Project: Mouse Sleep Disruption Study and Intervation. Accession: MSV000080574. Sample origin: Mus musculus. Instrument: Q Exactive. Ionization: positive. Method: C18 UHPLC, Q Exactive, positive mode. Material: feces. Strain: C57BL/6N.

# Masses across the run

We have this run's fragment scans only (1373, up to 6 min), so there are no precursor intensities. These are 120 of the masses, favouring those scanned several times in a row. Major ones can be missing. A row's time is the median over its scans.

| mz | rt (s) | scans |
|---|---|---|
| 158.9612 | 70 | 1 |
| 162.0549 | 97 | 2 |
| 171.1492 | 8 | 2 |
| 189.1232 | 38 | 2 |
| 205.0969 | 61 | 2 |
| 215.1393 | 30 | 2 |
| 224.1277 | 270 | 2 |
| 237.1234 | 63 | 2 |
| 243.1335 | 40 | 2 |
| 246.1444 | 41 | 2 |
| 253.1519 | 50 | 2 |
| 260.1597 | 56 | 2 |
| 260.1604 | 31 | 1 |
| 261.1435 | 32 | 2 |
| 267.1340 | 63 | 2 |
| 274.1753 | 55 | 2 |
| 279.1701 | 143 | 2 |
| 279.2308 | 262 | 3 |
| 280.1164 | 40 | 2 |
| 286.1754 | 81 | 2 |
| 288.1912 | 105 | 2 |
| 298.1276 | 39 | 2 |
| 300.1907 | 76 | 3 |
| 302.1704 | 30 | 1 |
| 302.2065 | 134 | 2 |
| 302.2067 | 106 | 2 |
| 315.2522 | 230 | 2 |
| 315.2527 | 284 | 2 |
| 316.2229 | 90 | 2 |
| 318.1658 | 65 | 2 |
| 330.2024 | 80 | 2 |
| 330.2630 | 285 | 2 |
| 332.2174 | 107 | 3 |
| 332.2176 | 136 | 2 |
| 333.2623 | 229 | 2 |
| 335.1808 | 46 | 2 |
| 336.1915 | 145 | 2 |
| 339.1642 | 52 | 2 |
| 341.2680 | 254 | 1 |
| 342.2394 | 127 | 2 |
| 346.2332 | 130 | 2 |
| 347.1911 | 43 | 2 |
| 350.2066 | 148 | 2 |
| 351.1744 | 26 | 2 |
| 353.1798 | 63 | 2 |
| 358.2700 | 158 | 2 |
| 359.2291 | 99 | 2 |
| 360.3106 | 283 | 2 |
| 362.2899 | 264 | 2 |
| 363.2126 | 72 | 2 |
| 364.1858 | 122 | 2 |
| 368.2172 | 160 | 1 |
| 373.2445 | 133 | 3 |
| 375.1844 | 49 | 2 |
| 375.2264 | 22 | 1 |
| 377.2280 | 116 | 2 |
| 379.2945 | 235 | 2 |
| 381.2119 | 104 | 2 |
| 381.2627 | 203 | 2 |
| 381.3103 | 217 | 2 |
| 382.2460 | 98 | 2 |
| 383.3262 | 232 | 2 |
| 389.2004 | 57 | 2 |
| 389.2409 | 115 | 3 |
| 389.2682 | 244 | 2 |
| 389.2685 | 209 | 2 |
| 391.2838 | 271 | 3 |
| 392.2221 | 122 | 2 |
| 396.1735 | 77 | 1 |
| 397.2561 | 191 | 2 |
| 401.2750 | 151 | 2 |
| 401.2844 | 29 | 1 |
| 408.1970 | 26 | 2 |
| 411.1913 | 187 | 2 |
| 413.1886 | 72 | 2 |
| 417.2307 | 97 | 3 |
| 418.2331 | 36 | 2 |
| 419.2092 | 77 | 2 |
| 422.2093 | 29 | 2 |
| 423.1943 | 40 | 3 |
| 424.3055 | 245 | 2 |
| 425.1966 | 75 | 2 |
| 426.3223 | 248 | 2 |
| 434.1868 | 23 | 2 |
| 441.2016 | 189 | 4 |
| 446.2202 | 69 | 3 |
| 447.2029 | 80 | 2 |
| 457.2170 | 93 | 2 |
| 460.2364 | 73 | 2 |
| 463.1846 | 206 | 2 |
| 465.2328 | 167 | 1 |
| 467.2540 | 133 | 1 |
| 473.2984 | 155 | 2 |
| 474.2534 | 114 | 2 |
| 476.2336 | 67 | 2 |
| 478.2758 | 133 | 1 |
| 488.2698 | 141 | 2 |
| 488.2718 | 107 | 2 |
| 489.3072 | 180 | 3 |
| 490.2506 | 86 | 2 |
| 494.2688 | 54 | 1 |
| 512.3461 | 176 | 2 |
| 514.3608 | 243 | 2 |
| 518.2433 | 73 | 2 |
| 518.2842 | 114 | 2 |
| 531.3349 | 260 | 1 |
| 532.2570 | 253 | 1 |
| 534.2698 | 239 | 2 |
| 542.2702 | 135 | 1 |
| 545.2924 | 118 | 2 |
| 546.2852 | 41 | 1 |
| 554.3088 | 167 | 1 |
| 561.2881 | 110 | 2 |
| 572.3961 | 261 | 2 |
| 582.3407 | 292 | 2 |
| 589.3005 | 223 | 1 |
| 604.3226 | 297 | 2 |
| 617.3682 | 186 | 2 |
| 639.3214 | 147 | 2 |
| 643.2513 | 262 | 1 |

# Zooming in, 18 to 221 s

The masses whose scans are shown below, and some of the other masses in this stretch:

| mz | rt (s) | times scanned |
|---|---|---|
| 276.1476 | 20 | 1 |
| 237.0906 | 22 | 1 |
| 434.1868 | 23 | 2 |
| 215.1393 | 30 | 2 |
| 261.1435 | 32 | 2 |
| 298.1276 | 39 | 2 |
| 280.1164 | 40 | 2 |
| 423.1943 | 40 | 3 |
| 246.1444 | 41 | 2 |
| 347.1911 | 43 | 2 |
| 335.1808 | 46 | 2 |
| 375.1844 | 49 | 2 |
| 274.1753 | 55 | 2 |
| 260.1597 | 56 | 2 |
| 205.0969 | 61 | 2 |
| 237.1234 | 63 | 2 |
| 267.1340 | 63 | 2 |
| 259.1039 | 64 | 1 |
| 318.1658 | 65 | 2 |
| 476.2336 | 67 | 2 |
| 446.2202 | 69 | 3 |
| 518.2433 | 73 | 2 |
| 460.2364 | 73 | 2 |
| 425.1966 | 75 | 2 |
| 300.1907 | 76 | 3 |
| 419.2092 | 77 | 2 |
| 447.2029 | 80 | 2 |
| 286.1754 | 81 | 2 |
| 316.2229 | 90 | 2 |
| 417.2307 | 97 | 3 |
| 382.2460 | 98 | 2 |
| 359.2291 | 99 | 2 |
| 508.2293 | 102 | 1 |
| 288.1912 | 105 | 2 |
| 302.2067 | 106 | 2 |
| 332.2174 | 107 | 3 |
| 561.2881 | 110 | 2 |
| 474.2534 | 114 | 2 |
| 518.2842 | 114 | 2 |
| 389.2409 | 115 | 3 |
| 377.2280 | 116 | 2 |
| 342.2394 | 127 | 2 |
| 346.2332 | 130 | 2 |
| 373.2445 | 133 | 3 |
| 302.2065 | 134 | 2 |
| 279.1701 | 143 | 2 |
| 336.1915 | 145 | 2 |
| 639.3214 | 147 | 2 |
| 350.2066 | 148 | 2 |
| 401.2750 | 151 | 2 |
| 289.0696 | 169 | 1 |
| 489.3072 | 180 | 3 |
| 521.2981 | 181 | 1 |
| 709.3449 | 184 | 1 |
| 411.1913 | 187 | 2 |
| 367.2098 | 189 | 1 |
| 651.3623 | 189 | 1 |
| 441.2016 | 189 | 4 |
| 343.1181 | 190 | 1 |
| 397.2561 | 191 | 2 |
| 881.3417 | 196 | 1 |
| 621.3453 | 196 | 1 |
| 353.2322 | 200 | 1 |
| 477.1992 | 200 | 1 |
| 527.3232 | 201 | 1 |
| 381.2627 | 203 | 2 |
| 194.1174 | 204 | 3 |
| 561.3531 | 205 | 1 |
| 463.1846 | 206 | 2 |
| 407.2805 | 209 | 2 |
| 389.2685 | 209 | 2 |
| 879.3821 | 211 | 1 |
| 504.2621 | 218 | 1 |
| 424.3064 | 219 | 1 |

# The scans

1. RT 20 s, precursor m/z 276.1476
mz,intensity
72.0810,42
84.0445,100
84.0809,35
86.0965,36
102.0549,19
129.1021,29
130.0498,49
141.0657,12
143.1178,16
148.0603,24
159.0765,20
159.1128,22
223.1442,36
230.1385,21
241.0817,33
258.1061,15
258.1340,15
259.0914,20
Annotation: Small ions: 141.0657 C6H9N2O2+, 102.0549 C4H8NO2+, 86.0965 C5H12N+, 84.0809 C5H10N+, 84.0445 C4H6NO+, 72.0810 C4H10N+. Often a marker: 86.0965 (leucine or isoleucine immonium), 84.0809 (lysine or pipecolate immonium), 84.0445 (glutamate or glutamine fragment); isomers are possible. No formula scored well. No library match.

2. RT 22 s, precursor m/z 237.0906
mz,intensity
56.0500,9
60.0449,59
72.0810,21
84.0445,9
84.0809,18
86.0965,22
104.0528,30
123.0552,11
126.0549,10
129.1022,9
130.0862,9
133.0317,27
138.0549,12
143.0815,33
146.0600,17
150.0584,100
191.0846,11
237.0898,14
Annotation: Ion formula C8H17N2O4S+; adduct and structure open. Class: Carboxylic acids and derivatives.
Fragment ions: 56.0500 C3H6N+ | 60.0449 C2H6NO+ | 72.0810 C4H10N+ | 84.0445 C4H6NO+ | 84.0809 C5H10N+ | 86.0965 C5H12N+ | 104.0528 C4H10NS+ | 123.0552 C6H7N2O+ | 126.0549 C6H8NO2+ | 130.0862 C6H12NO2+ | 133.0317 C5H9O2S+ | 138.0549 C7H8NO2+ | 143.0815 C6H11N2O2+ | 150.0584 C5H12NO2S+ | 191.0846 C7H15N2O2S+ | 237.0898 C8H17N2O4S+ (precursor)

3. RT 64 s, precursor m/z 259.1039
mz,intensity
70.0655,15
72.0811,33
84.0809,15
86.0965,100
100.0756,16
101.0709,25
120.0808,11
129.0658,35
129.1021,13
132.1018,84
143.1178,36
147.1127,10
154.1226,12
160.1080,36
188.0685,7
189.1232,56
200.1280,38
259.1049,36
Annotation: Small ions: 147.1127 C6H15N2O2+, 129.0658 C5H9N2O2+, 101.0709 C4H9N2O+, 86.0965 C5H12N+, 84.0809 C5H10N+, 72.0811 C4H10N+, 70.0655 C4H8N+. Often a marker: 86.0965 (leucine or isoleucine immonium); isomers are possible. No formula scored well. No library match.

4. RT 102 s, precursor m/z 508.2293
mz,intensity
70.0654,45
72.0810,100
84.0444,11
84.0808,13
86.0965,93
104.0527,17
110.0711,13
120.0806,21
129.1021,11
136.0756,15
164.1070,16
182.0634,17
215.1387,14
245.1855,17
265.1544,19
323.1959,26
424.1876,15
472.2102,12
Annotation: Mass differences fit 2 H2O to 472.2102. Small ions: 86.0965 C5H12N+, 84.0808 C5H10N+, 84.0444 C4H6NO+, 72.0810 C4H10N+, 70.0654 C4H8N+. Often a marker: 86.0965 (leucine or isoleucine immonium), 70.0654 (proline immonium); isomers are possible. Tentative formulas, best first: C25H38N3O4S2+ 0.09. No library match.

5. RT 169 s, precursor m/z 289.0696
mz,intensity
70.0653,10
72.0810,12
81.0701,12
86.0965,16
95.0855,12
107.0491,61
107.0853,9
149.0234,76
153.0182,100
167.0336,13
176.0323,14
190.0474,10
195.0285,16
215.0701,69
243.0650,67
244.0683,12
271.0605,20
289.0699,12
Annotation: Mass differences fit H2O to 271.0605, CH2O2 to 243.0650, C2H2O3 to 215.0701. Small ions: 107.0853 C8H11+, 95.0855 C7H11+, 86.0965 C5H12N+, 81.0701 C6H9+, 72.0810 C4H10N+, 70.0653 C4H8N+. Often a marker: 86.0965 (leucine or isoleucine immonium); isomers are possible. Tentative formulas, best first: C10H14ClN4O4+ 0.16. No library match.

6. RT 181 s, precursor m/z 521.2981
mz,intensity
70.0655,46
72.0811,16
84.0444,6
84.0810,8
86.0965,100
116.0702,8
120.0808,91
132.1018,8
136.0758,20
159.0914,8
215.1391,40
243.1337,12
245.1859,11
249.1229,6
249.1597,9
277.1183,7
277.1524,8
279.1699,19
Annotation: Tentative composition C26H41N4O7+. A better scan would help confirm this.
Fragment ions: 70.0655 C4H8N+ | 72.0811 C4H10N+ | 84.0444 C4H6NO+ | 84.0810 C5H10N+ | 86.0965 C5H12N+ | 116.0702 C5H10NO2+ | 132.1018 C6H14NO2+ | 136.0758 C8H10NO+ | 159.0914 C10H11N2+ | 215.1391 C10H19N2O3+ | 243.1337 C11H19N2O4+ | 245.1859 C12H25N2O3+ | 249.1229 C13H17N2O3+ | 249.1597 C14H21N2O2+ | 277.1183 C14H17N2O4+ | 279.1699 C15H23N2O3+

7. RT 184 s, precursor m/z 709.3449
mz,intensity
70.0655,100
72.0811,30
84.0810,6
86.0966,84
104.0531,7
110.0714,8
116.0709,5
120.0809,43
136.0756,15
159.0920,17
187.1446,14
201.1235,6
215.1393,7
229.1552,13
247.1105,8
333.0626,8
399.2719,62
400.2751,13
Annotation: Small ions: 116.0709 C5H10NO2+, 86.0966 C5H12N+, 84.0810 C5H10N+, 72.0811 C4H10N+, 70.0655 C4H8N+. Often a marker: 86.0966 (leucine or isoleucine immonium), 70.0655 (proline immonium); isomers are possible. No formula scored well. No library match.

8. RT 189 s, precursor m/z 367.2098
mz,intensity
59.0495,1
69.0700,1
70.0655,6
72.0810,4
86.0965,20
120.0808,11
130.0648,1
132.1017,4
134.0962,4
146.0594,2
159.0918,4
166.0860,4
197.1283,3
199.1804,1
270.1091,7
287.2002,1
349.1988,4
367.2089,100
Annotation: Mass differences fit H2O to 349.1988. Small ions: 159.0918 C10H11N2+, 134.0962 C9H12N+, 130.0648 C9H8N+, 86.0965 C5H12N+, 72.0810 C4H10N+, 70.0655 C4H8N+, 69.0700 C5H9+, 59.0495 C3H7O+. Often a marker: 159.0918 (tryptophan immonium), 86.0965 (leucine or isoleucine immonium), 70.0655 (proline immonium); isomers are possible. Tentative formulas, best first: C19H28N4NaO2+ 0.08. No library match.

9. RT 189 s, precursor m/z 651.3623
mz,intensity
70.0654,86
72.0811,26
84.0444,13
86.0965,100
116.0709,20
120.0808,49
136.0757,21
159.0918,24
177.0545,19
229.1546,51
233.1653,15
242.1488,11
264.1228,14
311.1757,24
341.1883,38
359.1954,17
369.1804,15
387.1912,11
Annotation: Tentative composition C32H51N4O10+. A better scan would help confirm this.
Fragment ions: 70.0654 C4H8N+ | 72.0811 C4H10N+ | 84.0444 C4H6NO+ | 86.0965 C5H12N+ | 116.0709 C5H10NO2+ | 136.0757 C8H10NO+ | 159.0918 C10H11N2+ | 177.0545 C10H9O3+ | 229.1546 C11H21N2O3+ | 233.1653 C14H21N2O+ | 242.1488 C11H20N3O3+ | 264.1228 C14H18NO4+ | 311.1757 C19H23N2O2+ | 359.1954 C20H27N2O4+ | 369.1804 C21H25N2O4+ | 387.1912 C21H27N2O5+

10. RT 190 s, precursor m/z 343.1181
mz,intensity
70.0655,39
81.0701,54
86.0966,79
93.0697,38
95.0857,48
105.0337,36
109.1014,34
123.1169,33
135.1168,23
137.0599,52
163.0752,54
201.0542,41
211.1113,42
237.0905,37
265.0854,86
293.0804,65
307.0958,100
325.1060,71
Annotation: Small ions: 135.1168 C10H15+, 123.1169 C9H15+, 109.1014 C8H13+, 95.0857 C7H11+, 93.0697 C7H9+, 86.0966 C5H12N+, 81.0701 C6H9+, 70.0655 C4H8N+. Often a marker: 86.0966 (leucine or isoleucine immonium), 70.0655 (proline immonium); isomers are possible. No formula scored well. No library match.

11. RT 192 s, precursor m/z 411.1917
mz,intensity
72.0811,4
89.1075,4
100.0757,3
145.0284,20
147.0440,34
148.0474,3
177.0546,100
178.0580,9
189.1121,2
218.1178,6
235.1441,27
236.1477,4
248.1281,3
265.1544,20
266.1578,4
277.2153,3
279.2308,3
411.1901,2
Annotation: Likely COc1cc(C=CC(=O)NCCCCNC(=O)C=Cc2ccc(O)cc2)ccc1O (C23H26N2O5, [M+H]+). Class: Cinnamic acids and derivatives.
Structure candidates for C23H26N2O5 [M+H]+, most likely first: COc1cc(C=CC(=O)NCCCCNC(=O)C=Cc2ccc(O)cc2)ccc1O 72% | Coumaroyl feruloylputrescine, COc1cc(C=CC(=O)N(CCCCN)C(=O)C=Cc2ccc(O)cc2)ccc1O 4% | none of these 24%
Fragment ions: 145.0284 C9H5O2+ | 147.0440 C9H7O2+ coumaroyl acylium | 177.0546 C10H9O3+ feruloyl acylium | 218.1178 C13H16NO2+ | 235.1441 C13H19N2O2+ | 265.1544 C14H21N2O3+ | 411.1901 C23H27N2O5+ (precursor)

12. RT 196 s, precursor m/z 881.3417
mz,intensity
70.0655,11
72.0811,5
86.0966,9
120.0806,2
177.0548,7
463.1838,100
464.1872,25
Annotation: Small ions: 86.0966 C5H12N+, 70.0655 C4H8N+. No formula scored well. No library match.

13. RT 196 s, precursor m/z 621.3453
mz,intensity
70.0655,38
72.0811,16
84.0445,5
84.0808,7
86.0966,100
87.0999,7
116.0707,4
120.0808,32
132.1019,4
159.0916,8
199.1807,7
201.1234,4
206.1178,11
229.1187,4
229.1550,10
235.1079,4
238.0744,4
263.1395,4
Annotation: Small ions: 159.0916 C10H11N2+, 86.0966 C5H12N+, 84.0808 C5H10N+, 72.0811 C4H10N+, 70.0655 C4H8N+. Often a marker: 86.0966 (leucine or isoleucine immonium), 70.0655 (proline immonium); isomers are possible. No formula scored well. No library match.

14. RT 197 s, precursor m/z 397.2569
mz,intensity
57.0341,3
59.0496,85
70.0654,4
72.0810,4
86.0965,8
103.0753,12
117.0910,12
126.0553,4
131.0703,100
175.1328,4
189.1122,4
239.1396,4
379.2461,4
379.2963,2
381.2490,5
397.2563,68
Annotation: Tentative composition C20H38NaO6+. This ion alone may not settle the call.
Fragment ions: 59.0496 C3H7O+ | 103.0753 C5H11O2+ | 117.0910 C6H13O2+ | 131.0703 C6H11O3+ | 175.1328 C9H19O3+ | 189.1122 C9H17O4+ | 397.2563 C20H38NaO6+ (precursor)

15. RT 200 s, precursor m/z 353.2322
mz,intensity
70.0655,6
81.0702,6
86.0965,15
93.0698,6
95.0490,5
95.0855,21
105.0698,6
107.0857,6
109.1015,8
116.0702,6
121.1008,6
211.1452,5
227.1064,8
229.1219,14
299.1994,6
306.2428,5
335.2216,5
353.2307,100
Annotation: Mass differences fit H2O to 335.2216. Small ions: 121.1008 C9H13+, 116.0702 C5H10NO2+, 109.1015 C8H13+, 107.0857 C8H11+, 105.0698 C8H9+, 95.0855 C7H11+, 93.0698 C7H9+, 86.0965 C5H12N+, 81.0702 C6H9+, 70.0655 C4H8N+. Often a marker: 86.0965 (leucine or isoleucine immonium), 70.0655 (proline immonium); isomers are possible. No formula scored well. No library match.

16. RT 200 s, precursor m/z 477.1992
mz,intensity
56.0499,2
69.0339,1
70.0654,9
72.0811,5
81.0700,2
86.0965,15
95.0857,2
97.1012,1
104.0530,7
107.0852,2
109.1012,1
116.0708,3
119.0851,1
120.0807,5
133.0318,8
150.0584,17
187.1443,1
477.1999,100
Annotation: Ion C25H30N2NaO6+, likely [M+Na]+ of C25H30N2O6; structure open. Class: Cinnamic acids and derivatives. This ion alone may not settle the call.
Fragment ions: 56.0499 C3H6N+ | 69.0339 C4H5O+ | 70.0654 C4H8N+ | 72.0811 C4H10N+ | 81.0700 C6H9+ | 86.0965 C5H12N+ | 95.0857 C7H11+ | 97.1012 C7H13+ | 107.0852 C8H11+ | 109.1012 C8H13+ | 116.0708 C5H10NO2+ | 119.0851 C9H11+ | 187.1443 C9H19N2O2+ | 477.1999 C25H30N2NaO6+ (precursor)

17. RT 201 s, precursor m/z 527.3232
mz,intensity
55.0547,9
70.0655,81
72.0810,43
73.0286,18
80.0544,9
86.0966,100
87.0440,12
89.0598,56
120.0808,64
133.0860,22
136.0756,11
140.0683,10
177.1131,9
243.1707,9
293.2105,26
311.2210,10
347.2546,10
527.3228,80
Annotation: Small ions: 133.0860 C6H13O3+, 89.0598 C4H9O2+, 87.0440 C4H7O2+, 86.0966 C5H12N+, 73.0286 C3H5O2+, 72.0810 C4H10N+, 70.0655 C4H8N+, 55.0547 C4H7+. Often a marker: 133.0860 (polyethylene glycol unit), 89.0598 (polyethylene glycol unit), 86.0966 (leucine or isoleucine immonium); isomers are possible. No formula scored well. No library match.

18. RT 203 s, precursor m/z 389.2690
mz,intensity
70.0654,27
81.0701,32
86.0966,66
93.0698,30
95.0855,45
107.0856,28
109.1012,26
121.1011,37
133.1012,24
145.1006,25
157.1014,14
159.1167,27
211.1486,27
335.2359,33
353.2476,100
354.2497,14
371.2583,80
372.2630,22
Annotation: Mass differences fit H2O to 371.2583, 2 H2O to 353.2476. Small ions: 159.1167 C12H15+, 157.1014 C12H13+, 145.1006 C11H13+, 133.1012 C10H13+, 121.1011 C9H13+, 109.1012 C8H13+, 107.0856 C8H11+, 95.0855 C7H11+, 93.0698 C7H9+, 86.0966 C5H12N+, 81.0701 C6H9+, 70.0654 C4H8N+. Often a marker: 86.0966 (leucine or isoleucine immonium), 70.0654 (proline immonium); isomers are possible. No formula scored well. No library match.

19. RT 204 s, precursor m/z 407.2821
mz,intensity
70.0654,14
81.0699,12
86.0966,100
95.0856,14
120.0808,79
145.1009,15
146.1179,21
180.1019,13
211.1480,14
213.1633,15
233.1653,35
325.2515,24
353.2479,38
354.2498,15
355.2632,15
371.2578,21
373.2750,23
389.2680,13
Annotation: Small ions: 146.1179 C7H16NO2+, 145.1009 C11H13+, 95.0856 C7H11+, 86.0966 C5H12N+, 81.0699 C6H9+, 70.0654 C4H8N+. Often a marker: 86.0966 (leucine or isoleucine immonium); isomers are possible. No formula scored well. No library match.

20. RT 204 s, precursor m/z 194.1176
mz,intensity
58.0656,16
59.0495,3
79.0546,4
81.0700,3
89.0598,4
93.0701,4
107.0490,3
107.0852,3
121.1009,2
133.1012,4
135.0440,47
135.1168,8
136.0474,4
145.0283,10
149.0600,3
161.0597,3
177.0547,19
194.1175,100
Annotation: Tentative composition C11H16NO2+.
Structure candidates for C11H16NO2 [M]+, most likely first: (4-carboxyphenyl)methyl-trimethylazanium, C[N+](C)(C)Cc1ccc(C(=O)O)cc1 16% | none of these 84%
Fragment ions: 58.0656 C3H8N+ | 59.0495 C3H7O+ | 79.0546 C6H7+ | 81.0700 C6H9+ | 93.0701 C7H9+ | 107.0490 C7H7O+ | 107.0852 C8H11+ | 121.1009 C9H13+ | 133.1012 C10H13+ | 135.0440 C8H7O2+ | 135.1168 C10H15+ | 149.0600 C9H9O2+ | 194.1175 C11H16NO2+ (precursor)

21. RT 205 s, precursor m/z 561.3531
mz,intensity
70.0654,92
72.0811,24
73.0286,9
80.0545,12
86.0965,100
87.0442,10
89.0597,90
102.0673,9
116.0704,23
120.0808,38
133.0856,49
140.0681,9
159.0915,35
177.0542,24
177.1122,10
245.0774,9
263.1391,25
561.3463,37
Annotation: Tentative composition C28H53N2O7S+. A better scan would help confirm this.
Fragment ions: 70.0654 C4H8N+ | 72.0811 C4H10N+ | 73.0286 C3H5O2+ | 86.0965 C5H12N+ | 87.0442 C4H7O2+ | 116.0704 C5H10NO2+ | 159.0915 C10H11N2+ | 177.0542 C10H9O3+ | 245.0774 C9H13N2O6+ | 263.1391 C14H19N2O3+

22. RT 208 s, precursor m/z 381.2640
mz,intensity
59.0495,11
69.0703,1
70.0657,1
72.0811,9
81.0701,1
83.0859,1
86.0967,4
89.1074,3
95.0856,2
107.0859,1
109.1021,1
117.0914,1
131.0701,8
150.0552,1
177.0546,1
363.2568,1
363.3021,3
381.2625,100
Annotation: Small ions: 117.0914 C6H13O2+, 107.0859 C8H11+, 95.0856 C7H11+, 89.1074 C4H13N2+, 86.0967 C5H12N+, 83.0859 C6H11+, 81.0701 C6H9+, 72.0811 C4H10N+, 70.0657 C4H8N+, 69.0703 C5H9+, 59.0495 C3H7O+. Often a marker: 86.0967 (leucine or isoleucine immonium); isomers are possible. No formula scored well. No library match.

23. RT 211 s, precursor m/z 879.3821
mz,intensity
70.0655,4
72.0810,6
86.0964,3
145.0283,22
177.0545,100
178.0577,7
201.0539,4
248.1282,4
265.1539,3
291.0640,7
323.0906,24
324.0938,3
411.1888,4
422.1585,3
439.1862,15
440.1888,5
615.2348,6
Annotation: Tentative composition C48H55N4O12+. A better scan would help confirm this.
Fragment ions: 70.0655 C4H8N+ | 72.0810 C4H10N+ | 145.0283 C9H5O2+ | 177.0545 C10H9O3+ | 291.0640 C18H11O4+ | 439.1862 C24H27N2O6+

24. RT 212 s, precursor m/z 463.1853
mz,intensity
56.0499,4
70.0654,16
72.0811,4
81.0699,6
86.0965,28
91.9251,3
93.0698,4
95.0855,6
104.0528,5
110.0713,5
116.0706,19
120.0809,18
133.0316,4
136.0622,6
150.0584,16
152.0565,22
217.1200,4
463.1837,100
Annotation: Small ions: 116.0706 C5H10NO2+, 95.0855 C7H11+, 93.0698 C7H9+, 86.0965 C5H12N+, 81.0699 C6H9+, 72.0811 C4H10N+, 70.0654 C4H8N+, 56.0499 C3H6N+. Often a marker: 86.0965 (leucine or isoleucine immonium), 70.0654 (proline immonium); isomers are possible. No formula scored well. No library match.

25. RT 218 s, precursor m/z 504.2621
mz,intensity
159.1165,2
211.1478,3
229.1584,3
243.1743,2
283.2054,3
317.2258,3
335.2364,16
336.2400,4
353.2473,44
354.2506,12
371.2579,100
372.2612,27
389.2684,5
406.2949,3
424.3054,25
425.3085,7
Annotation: Tentative composition C24H42NO8S+.

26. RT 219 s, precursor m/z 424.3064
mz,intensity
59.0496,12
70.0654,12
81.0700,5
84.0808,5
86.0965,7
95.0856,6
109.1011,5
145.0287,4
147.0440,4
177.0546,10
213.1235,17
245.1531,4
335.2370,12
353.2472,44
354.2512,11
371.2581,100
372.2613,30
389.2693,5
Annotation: Ion C24H42NO5+, likely [M+NH4]+ of C24H38O5; structure open. Class: Steroids and steroid derivatives. A better scan would help confirm this.
Structure candidates for C24H38O5 [M+NH4]+, most likely first: 3-alpha-7-beta-12-keto, CC(CCC(=O)O)C1CCC2C3C(O)CC4CC(O)CCC4(C)C3CC(=O)C12C 24% | 7-Ketodeoxycholic acid, CC(CCC(=O)O)C1CCC2C3C(=O)CC4CC(O)CCC4(C)C3CC(O)C12C 12% | CC(CCC(=O)O)C1CCC2C(CC=O)C(C3(C)CCC(O)CC3=O)CCC12C 7% | 3beta,7alpha,12alpha-Trihydroxychol-5-en-24-oic Acid, CC(CCC(=O)O)C1CCC2C3C(O)C=C4CC(O)CCC4(C)C3CC(O)C12C 6% | 3-Dehydrocholic acid, CC(CCC(=O)O)C1CCC2C3C(O)CC4CC(=O)CCC4(C)C3CC(O)C12C 3% | none of these 48%
Fragment ions: 59.0496 C3H7O+ | 81.0700 C6H9+ | 95.0856 C7H11+ | 109.1011 C8H13+ | 145.0287 C9H5O2+ | 147.0440 C9H7O2+ | 177.0546 C10H9O3+ | 335.2370 C24H31O+ | 353.2472 C24H33O2+ | 371.2581 C24H35O3+ | 389.2693 C24H37O4+

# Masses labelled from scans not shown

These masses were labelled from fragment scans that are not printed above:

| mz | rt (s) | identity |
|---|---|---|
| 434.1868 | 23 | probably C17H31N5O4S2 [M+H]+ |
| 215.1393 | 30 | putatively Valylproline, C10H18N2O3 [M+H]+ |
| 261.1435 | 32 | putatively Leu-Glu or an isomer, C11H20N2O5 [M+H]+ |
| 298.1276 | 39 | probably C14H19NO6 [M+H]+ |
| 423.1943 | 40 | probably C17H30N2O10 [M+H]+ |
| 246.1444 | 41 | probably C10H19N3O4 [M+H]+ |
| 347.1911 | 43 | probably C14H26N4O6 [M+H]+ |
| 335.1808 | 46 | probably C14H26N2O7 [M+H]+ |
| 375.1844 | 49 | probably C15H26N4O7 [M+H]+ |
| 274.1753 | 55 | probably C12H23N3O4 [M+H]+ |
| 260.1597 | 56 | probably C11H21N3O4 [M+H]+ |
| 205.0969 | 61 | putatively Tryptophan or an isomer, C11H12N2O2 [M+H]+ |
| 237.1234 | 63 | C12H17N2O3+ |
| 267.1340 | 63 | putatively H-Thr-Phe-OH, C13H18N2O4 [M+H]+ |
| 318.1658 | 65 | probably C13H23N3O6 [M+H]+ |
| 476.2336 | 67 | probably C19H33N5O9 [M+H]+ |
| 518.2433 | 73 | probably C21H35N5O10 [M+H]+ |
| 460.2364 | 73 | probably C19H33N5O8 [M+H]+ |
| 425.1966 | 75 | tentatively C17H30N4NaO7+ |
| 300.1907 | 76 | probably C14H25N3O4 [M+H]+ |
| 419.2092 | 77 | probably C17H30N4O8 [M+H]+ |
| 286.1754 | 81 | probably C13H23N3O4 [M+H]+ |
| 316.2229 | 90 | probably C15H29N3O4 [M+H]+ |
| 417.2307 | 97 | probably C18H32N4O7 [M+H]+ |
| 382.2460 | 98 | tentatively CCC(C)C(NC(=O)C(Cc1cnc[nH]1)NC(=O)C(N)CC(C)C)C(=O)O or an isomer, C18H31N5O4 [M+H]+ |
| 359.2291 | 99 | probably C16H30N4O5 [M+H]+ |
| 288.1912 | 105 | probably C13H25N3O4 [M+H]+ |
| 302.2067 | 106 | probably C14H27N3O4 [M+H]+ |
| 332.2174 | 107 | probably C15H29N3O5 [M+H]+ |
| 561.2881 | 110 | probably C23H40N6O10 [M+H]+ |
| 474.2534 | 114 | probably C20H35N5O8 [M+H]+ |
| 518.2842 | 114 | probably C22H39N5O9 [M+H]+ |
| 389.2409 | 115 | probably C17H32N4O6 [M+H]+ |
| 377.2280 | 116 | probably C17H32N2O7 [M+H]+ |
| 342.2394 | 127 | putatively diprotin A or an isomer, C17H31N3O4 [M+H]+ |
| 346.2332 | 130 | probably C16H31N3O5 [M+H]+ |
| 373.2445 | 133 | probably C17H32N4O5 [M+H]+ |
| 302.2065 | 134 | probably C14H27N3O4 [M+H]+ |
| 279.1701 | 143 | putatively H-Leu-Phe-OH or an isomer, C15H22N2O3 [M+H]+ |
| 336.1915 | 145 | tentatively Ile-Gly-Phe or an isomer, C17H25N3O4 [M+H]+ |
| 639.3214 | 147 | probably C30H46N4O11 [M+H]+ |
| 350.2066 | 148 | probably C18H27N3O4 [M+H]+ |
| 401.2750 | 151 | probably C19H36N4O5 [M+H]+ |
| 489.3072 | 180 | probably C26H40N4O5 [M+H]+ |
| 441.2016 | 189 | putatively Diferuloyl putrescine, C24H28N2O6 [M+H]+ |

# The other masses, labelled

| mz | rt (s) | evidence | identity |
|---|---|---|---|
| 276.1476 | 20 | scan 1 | unknown |
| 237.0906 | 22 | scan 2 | C8H17N2O4S+ |
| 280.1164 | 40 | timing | probably [M+H-H2O]+ of the molecule that gives 298.1276 (C14H19NO6) |
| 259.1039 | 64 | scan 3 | unknown |
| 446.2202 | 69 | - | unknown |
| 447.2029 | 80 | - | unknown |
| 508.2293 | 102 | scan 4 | unknown |
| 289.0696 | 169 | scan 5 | unknown |
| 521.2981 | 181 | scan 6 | tentatively C26H41N4O7+ |
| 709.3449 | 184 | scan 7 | unknown |
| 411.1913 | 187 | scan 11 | likely COc1cc(C=CC(=O)NCCCCNC(=O)C=Cc2ccc(O)cc2)ccc1O, C23H26N2O5 [M+H]+ |
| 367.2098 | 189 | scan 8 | unknown |
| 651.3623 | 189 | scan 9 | tentatively C32H51N4O10+ |
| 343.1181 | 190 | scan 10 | unknown |
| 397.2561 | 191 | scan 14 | tentatively C20H38NaO6+ |
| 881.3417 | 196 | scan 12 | unknown |
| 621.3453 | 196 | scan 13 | unknown |
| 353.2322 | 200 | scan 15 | unknown |
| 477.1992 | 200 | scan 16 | probably C25H30N2O6 [M+Na]+ |
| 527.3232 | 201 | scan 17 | unknown |
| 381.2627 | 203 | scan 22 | unknown |
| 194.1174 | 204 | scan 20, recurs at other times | tentatively C11H16NO2+ (perhaps background, or a peak's tail) |
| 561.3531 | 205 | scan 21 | tentatively C28H53N2O7S+ |
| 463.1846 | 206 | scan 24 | unknown |
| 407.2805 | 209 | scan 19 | unknown |
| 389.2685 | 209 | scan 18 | unknown |
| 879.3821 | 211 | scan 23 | tentatively C48H55N4O12+ |
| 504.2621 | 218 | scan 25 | tentatively C24H42NO8S+ |
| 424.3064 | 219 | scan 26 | probably C24H38O5 [M+NH4]+ |

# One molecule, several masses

- At 39 s, 2 masses probably come from one molecule, C14H19NO6: 298.1276 [M+H]+ and 280.1164 [M+H-H2O]+.